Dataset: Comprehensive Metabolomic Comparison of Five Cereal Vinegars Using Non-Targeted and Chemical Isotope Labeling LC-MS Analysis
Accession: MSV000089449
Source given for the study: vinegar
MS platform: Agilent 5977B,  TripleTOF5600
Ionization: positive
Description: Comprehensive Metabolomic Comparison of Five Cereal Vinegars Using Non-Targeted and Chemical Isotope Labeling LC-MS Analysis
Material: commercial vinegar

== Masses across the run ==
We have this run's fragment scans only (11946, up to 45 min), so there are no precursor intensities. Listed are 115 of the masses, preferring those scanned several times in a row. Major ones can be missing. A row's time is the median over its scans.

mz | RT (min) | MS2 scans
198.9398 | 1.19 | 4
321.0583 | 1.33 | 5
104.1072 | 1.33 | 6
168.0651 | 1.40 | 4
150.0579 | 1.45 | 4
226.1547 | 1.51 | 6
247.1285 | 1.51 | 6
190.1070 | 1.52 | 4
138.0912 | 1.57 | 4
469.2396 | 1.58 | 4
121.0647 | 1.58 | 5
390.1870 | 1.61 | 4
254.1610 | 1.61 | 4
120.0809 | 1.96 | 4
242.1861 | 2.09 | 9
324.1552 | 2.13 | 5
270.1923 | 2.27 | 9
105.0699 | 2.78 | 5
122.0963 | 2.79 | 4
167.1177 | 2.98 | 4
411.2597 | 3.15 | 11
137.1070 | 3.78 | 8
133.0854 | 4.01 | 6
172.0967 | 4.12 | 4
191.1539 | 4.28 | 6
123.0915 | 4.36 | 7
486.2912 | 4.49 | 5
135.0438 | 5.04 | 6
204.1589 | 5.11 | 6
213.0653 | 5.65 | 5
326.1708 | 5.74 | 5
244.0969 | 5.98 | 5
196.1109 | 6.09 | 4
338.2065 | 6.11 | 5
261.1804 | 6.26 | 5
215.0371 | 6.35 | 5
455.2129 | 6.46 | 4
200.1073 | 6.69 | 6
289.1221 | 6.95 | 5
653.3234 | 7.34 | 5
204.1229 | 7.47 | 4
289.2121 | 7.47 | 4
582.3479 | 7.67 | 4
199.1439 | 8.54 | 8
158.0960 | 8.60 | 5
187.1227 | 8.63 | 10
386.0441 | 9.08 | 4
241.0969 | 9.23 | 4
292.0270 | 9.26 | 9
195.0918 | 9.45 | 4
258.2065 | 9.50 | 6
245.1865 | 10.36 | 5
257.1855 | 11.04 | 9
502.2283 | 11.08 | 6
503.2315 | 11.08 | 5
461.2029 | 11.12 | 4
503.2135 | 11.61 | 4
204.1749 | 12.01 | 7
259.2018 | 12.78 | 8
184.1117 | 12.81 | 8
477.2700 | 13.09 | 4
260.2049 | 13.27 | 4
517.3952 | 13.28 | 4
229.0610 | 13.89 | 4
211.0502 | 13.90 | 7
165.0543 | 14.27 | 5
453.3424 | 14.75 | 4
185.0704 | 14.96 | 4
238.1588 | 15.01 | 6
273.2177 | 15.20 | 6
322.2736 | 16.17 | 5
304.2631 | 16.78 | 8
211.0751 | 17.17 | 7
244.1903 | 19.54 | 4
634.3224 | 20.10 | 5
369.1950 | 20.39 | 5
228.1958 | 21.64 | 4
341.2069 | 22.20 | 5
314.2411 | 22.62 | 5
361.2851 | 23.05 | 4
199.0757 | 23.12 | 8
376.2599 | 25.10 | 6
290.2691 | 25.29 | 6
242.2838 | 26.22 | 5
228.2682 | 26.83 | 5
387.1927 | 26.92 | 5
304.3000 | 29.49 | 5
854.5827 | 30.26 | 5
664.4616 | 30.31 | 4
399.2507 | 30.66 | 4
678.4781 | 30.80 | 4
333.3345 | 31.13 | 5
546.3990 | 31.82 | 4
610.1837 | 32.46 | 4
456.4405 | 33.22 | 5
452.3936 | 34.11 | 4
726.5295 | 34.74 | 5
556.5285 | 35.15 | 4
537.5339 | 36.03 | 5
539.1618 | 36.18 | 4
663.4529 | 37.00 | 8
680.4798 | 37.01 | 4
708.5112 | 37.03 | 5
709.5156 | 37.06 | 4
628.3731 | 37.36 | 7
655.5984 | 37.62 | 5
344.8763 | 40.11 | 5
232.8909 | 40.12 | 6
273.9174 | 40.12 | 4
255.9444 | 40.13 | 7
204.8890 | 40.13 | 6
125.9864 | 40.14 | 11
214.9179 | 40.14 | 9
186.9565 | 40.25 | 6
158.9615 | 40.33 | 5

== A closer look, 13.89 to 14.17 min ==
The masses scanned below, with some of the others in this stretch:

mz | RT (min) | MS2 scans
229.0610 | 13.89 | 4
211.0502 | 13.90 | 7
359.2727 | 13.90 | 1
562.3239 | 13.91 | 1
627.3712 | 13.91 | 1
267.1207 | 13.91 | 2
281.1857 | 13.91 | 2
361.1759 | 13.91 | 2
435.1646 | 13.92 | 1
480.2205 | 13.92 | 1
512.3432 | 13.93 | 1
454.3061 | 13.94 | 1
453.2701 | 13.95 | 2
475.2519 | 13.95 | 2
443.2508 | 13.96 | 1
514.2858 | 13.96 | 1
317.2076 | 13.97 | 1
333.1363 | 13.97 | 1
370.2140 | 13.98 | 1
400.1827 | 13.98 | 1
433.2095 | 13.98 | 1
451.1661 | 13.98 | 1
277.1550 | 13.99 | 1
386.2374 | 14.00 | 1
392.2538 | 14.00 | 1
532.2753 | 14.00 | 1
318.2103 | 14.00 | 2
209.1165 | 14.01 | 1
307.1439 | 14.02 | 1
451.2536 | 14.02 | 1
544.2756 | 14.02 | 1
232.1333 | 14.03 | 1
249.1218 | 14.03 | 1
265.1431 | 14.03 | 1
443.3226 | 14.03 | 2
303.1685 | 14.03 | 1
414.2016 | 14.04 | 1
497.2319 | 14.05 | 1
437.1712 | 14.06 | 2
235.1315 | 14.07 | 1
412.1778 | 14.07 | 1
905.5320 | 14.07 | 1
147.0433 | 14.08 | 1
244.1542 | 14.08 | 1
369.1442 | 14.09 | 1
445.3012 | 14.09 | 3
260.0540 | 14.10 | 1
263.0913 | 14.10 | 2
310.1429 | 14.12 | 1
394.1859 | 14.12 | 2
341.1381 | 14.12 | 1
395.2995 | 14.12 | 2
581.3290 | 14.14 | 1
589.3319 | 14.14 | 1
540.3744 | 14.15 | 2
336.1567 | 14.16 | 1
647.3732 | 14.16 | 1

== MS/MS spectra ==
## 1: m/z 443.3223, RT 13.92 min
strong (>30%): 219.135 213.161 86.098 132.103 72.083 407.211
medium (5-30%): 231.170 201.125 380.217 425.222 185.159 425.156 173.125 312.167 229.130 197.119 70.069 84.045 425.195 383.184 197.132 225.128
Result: Tentative composition C22H43N4O5+. Estimated probability 0.53.
Possible structures for C22H42N4O5 [M+H]+ (probability):
- CC(C)CC(NC(=O)C(NC(=O)C(CC(C)C)NC(=O)C(N)C(C)C)C(C)C)C(=O)O, p=0.17
- CCC(C)C(N)C(=O)NC(C(=O)OC(=O)C(NC(=O)C(N)C(C)CC)C(C)C)C(C)C, p=0.05
- other, p=0.78
Peaks:
- m/z 84.045 C4H6NO+
- m/z 132.103 C6H14NO2+
- m/z 197.119 C11H17O3+
- m/z 197.132 C15H17+
- m/z 201.125 C9H17N2O3+
- m/z 213.161 C11H21N2O2+
- m/z 219.135 C9H19N2O4+
- m/z 225.128 C16H17O+
- m/z 229.130 C9H17N4O3+
- m/z 231.170 C11H23N2O3+
- m/z 312.167 C15H24N2O5+•

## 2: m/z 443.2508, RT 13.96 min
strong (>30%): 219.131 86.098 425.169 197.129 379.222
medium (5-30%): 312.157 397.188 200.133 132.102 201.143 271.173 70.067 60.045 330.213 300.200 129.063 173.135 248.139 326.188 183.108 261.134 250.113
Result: Fragments with one fitting formula: 86.098 C5H12N+, 60.045 C2H6NO+. Commonly read as 86.098 (leucine or isoleucine immonium), though other structures fit.

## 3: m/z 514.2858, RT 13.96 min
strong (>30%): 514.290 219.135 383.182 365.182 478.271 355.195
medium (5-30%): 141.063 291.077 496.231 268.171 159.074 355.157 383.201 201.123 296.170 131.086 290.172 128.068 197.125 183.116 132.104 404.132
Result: Fragments with one fitting formula: 131.086 C10H11+.

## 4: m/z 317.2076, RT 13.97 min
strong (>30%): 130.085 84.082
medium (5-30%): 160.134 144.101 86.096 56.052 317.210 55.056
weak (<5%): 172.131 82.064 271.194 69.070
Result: Fragments with one fitting formula: 160.134 C8H18NO2+, 86.096 C5H12N+, 84.082 C5H10N+. Commonly read as 84.082 (lysine or pipecolate immonium), though other structures fit.

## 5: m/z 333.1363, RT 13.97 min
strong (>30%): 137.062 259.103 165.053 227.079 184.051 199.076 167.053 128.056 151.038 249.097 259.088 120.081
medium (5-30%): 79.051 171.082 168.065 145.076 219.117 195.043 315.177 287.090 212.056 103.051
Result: Fragments with one fitting formula: 145.076 C9H9N2+, 120.081 C8H10N+. Commonly read as 120.081 (phenylalanine immonium), though other structures fit.

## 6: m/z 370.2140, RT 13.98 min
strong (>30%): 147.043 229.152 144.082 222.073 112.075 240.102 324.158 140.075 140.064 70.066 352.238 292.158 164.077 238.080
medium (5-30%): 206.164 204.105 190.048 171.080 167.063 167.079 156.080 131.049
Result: Fragments with one fitting formula: 144.082 C10H10N+, 70.066 C4H8N+. Commonly read as 70.066 (proline immonium), though other structures fit.

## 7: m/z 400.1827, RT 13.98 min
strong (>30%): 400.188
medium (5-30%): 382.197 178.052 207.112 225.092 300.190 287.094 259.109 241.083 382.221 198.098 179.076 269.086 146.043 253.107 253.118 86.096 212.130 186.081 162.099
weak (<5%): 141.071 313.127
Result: Fragments with one fitting formula: 141.071 C11H9+, 86.096 C5H12N+. Commonly read as 86.096 (leucine or isoleucine immonium), though other structures fit.

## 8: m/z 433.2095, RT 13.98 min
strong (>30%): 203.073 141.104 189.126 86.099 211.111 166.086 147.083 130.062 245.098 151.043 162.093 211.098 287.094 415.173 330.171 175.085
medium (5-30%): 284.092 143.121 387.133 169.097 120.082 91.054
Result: Fragments with one fitting formula: 141.104 C7H13N2O+, 91.054 C7H7+. Commonly read as 91.054 (benzyl or tropylium), though other structures fit.

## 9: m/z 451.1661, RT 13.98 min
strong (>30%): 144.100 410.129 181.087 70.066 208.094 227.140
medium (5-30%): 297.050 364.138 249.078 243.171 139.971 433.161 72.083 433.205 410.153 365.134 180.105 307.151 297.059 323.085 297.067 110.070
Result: Fragments with one fitting formula: 70.066 C4H8N+. Commonly read as 70.066 (proline immonium), though other structures fit.

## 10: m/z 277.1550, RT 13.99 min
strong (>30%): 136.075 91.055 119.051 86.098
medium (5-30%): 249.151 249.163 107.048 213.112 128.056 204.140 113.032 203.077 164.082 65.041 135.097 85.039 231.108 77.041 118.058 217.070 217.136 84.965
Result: Fragments with one fitting formula: 91.055 C7H7+, 85.039 C3H5N2O+. Commonly read as 91.055 (benzyl or tropylium), though other structures fit.

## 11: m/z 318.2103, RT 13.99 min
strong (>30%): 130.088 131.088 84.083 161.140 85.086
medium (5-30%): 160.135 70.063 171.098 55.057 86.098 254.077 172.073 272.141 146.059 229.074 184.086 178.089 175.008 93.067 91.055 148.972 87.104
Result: Fragments with one fitting formula: 161.140 C6H17N4O+, 91.055 C7H7+, 86.098 C5H12N+. Commonly read as 86.098 (leucine or isoleucine immonium), though other structures fit.

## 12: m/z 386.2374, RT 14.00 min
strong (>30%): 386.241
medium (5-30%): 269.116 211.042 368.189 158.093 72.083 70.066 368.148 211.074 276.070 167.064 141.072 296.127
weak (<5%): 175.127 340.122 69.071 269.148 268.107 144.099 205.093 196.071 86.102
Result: Fragments with one fitting formula: 70.066 C4H8N+, 69.071 C5H9+. Commonly read as 70.066 (proline immonium), though other structures fit.

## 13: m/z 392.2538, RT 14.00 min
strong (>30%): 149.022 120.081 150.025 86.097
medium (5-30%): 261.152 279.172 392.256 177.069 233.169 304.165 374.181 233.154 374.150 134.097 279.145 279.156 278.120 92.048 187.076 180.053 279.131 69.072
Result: Fragments with one fitting formula: 134.097 C9H12N+, 120.081 C8H10N+, 86.097 C5H12N+. Commonly read as 120.081 (phenylalanine immonium), 86.097 (leucine or isoleucine immonium), though other structures fit.

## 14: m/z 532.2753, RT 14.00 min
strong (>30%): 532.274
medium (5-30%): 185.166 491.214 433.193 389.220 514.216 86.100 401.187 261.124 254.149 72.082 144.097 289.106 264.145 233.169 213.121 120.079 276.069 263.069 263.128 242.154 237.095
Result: Tentative composition C26H38N5O7+. The call may need more than this one scan. Estimated probability 0.58.
Peaks:
- m/z 72.082 C4H10N+
- m/z 185.166 C10H21N2O+
- m/z 213.121 C5H17N4O5+
- m/z 242.154 C16H20NO+
- m/z 254.149 C12H20N3O3+
- m/z 261.124 C14H17N2O3+
- m/z 389.220 C20H29N4O4+
- m/z 401.187 C25H25N2O3+
- m/z 532.274 C26H38N5O7+ precursor

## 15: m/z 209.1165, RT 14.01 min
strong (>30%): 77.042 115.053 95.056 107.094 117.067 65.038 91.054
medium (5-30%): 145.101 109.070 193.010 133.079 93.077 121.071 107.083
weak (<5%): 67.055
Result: Tentative composition C12H17O3+. Much of the strong signal is not assigned to this ion.

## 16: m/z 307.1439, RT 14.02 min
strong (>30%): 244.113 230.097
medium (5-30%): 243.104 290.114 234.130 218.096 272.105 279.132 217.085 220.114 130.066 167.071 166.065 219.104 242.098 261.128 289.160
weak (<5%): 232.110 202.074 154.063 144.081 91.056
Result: Likely formula C19H18N2O2 ([M+H]+, ion C19H19N2O2+). Estimated probability 0.97.
Possible structures for C19H18N2O2 [M+H]+ (probability):
- O=C(O)C1Cc2c([nH]c3ccccc23)C(Cc2ccccc2)N1, p=0.20
- CC1(c2ccccc2)NC(C(=O)O)Cc2c1[nH]c1ccccc21, p=0.03
- other, p=0.77
Peaks:
- m/z 91.056 C7H7+
- m/z 130.066 C9H8N+
- m/z 144.081 C10H10N+
- m/z 166.065 C12H8N+
- m/z 218.096 C16H12N+ loss of C3H7NO2
- m/z 220.114 C16H14N+ loss of C3H5NO2
- m/z 230.097 C17H12N+ loss of C2H7NO2
- m/z 242.098 C18H12N+
- m/z 243.104 C18H13N+•
- m/z 244.113 C18H14N+ loss of CH5NO2

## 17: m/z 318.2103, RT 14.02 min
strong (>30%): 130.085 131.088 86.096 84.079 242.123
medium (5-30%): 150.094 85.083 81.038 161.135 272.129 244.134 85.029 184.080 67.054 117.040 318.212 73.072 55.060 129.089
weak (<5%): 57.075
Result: Fragments with one fitting formula: 86.096 C5H12N+, 85.029 C4H5O2+. Commonly read as 86.096 (leucine or isoleucine immonium), though other structures fit.

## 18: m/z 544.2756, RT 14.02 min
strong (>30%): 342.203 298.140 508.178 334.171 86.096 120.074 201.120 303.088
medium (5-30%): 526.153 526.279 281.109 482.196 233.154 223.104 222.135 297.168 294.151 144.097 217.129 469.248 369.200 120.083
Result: Precursor loses C2H5NO2 to 469.248. Fragments with one fitting formula: 86.096 C5H12N+. Commonly read as 86.096 (leucine or isoleucine immonium), though other structures fit.

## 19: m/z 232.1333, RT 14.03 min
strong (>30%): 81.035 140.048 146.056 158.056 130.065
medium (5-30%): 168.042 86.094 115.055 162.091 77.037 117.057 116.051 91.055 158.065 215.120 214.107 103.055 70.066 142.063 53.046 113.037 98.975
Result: Fragments with one fitting formula: 115.055 C9H7+, 103.055 C8H7+, 91.055 C7H7+, 81.035 C5H5O+, 70.066 C4H8N+.

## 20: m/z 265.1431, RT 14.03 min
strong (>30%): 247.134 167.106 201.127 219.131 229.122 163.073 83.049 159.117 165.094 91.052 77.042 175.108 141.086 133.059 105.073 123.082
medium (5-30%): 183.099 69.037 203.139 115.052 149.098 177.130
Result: Likely formula C15H20O4 ([M+H]+, ion C15H21O4+). Much of the strong signal is not assigned to this ion.

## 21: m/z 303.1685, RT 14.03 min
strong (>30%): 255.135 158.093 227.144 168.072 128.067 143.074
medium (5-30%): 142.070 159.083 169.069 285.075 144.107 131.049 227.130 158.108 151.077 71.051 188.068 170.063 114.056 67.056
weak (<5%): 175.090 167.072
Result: Fragments with one fitting formula: 114.056 C5H8NO2+, 67.056 C5H7+.

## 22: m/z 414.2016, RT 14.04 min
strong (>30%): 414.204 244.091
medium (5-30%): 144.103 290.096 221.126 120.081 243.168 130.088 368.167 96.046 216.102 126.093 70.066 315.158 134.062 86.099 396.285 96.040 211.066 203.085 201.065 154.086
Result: Fragments with one fitting formula: 144.103 C7H14NO2+, 120.081 C8H10N+, 70.066 C4H8N+. Commonly read as 120.081 (phenylalanine immonium), 70.066 (proline immonium), though other structures fit.

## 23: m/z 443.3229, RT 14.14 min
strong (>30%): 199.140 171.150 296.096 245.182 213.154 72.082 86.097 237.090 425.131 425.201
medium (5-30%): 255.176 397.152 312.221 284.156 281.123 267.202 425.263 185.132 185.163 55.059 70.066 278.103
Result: Tentative composition C22H43N4O5+.

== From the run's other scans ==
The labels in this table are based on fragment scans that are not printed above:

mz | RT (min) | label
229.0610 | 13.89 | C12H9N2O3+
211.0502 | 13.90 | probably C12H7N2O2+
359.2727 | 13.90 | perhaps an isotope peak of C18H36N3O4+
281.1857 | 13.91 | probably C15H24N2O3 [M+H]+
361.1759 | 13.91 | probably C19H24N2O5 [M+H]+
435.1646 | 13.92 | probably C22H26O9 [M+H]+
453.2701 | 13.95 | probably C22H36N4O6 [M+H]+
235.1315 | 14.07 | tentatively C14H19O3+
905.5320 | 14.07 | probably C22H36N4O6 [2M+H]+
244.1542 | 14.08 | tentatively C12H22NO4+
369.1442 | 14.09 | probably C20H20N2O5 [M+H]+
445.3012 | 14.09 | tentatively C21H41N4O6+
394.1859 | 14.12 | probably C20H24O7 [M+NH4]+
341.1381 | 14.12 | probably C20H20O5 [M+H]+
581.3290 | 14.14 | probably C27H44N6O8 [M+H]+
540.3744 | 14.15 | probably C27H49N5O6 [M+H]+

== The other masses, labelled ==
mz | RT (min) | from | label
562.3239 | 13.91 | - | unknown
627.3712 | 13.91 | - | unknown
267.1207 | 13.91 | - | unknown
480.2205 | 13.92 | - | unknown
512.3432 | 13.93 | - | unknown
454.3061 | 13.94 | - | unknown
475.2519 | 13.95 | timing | probably [M+Na]+ of the molecule that gives 453.2701 (C22H36N4O6)
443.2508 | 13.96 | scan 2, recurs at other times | unknown (perhaps background, or a peak's tail)
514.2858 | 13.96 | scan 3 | unknown
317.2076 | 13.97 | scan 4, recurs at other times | unknown (perhaps background, or a peak's tail)
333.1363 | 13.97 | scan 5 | unknown
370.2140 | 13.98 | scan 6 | unknown
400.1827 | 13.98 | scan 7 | unknown
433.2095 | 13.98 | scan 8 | unknown
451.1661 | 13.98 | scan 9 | unknown
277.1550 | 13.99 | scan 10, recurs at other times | unknown (perhaps background, or a peak's tail)
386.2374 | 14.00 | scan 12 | unknown
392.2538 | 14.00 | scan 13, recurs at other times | unknown (perhaps background, or a peak's tail)
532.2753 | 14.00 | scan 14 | tentatively C26H38N5O7+
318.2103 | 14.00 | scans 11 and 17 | unknown
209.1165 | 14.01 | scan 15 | tentatively C12H17O3+ (the spectrum may be mixed)
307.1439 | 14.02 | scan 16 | probably C19H18N2O2 [M+H]+
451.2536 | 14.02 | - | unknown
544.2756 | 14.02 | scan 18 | unknown
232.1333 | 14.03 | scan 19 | unknown
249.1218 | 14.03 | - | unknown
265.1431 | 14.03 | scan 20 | probably C15H20O4 [M+H]+ (the spectrum may be mixed)
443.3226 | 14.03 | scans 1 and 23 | tentatively C22H43N4O5+
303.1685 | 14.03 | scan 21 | unknown
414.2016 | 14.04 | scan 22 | unknown
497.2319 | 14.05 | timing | probably [M+2Na-H]+ of the molecule that gives 905.5320 (C22H36N4O6)
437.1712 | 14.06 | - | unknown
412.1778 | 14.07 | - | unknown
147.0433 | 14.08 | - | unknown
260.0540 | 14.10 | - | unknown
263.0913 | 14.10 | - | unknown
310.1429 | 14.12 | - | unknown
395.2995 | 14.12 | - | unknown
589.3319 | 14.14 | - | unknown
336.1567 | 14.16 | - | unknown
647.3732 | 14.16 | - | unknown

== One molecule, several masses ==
- At 13.95 min, 2 masses probably come from one molecule, C22H36N4O6: 453.2701 [M+H]+ and 475.2519 [M+Na]+.
- At 14.07 min, 2 masses probably come from one molecule, C22H36N4O6: 905.5320 [2M+H]+ and 497.2319 [M+2Na-H]+.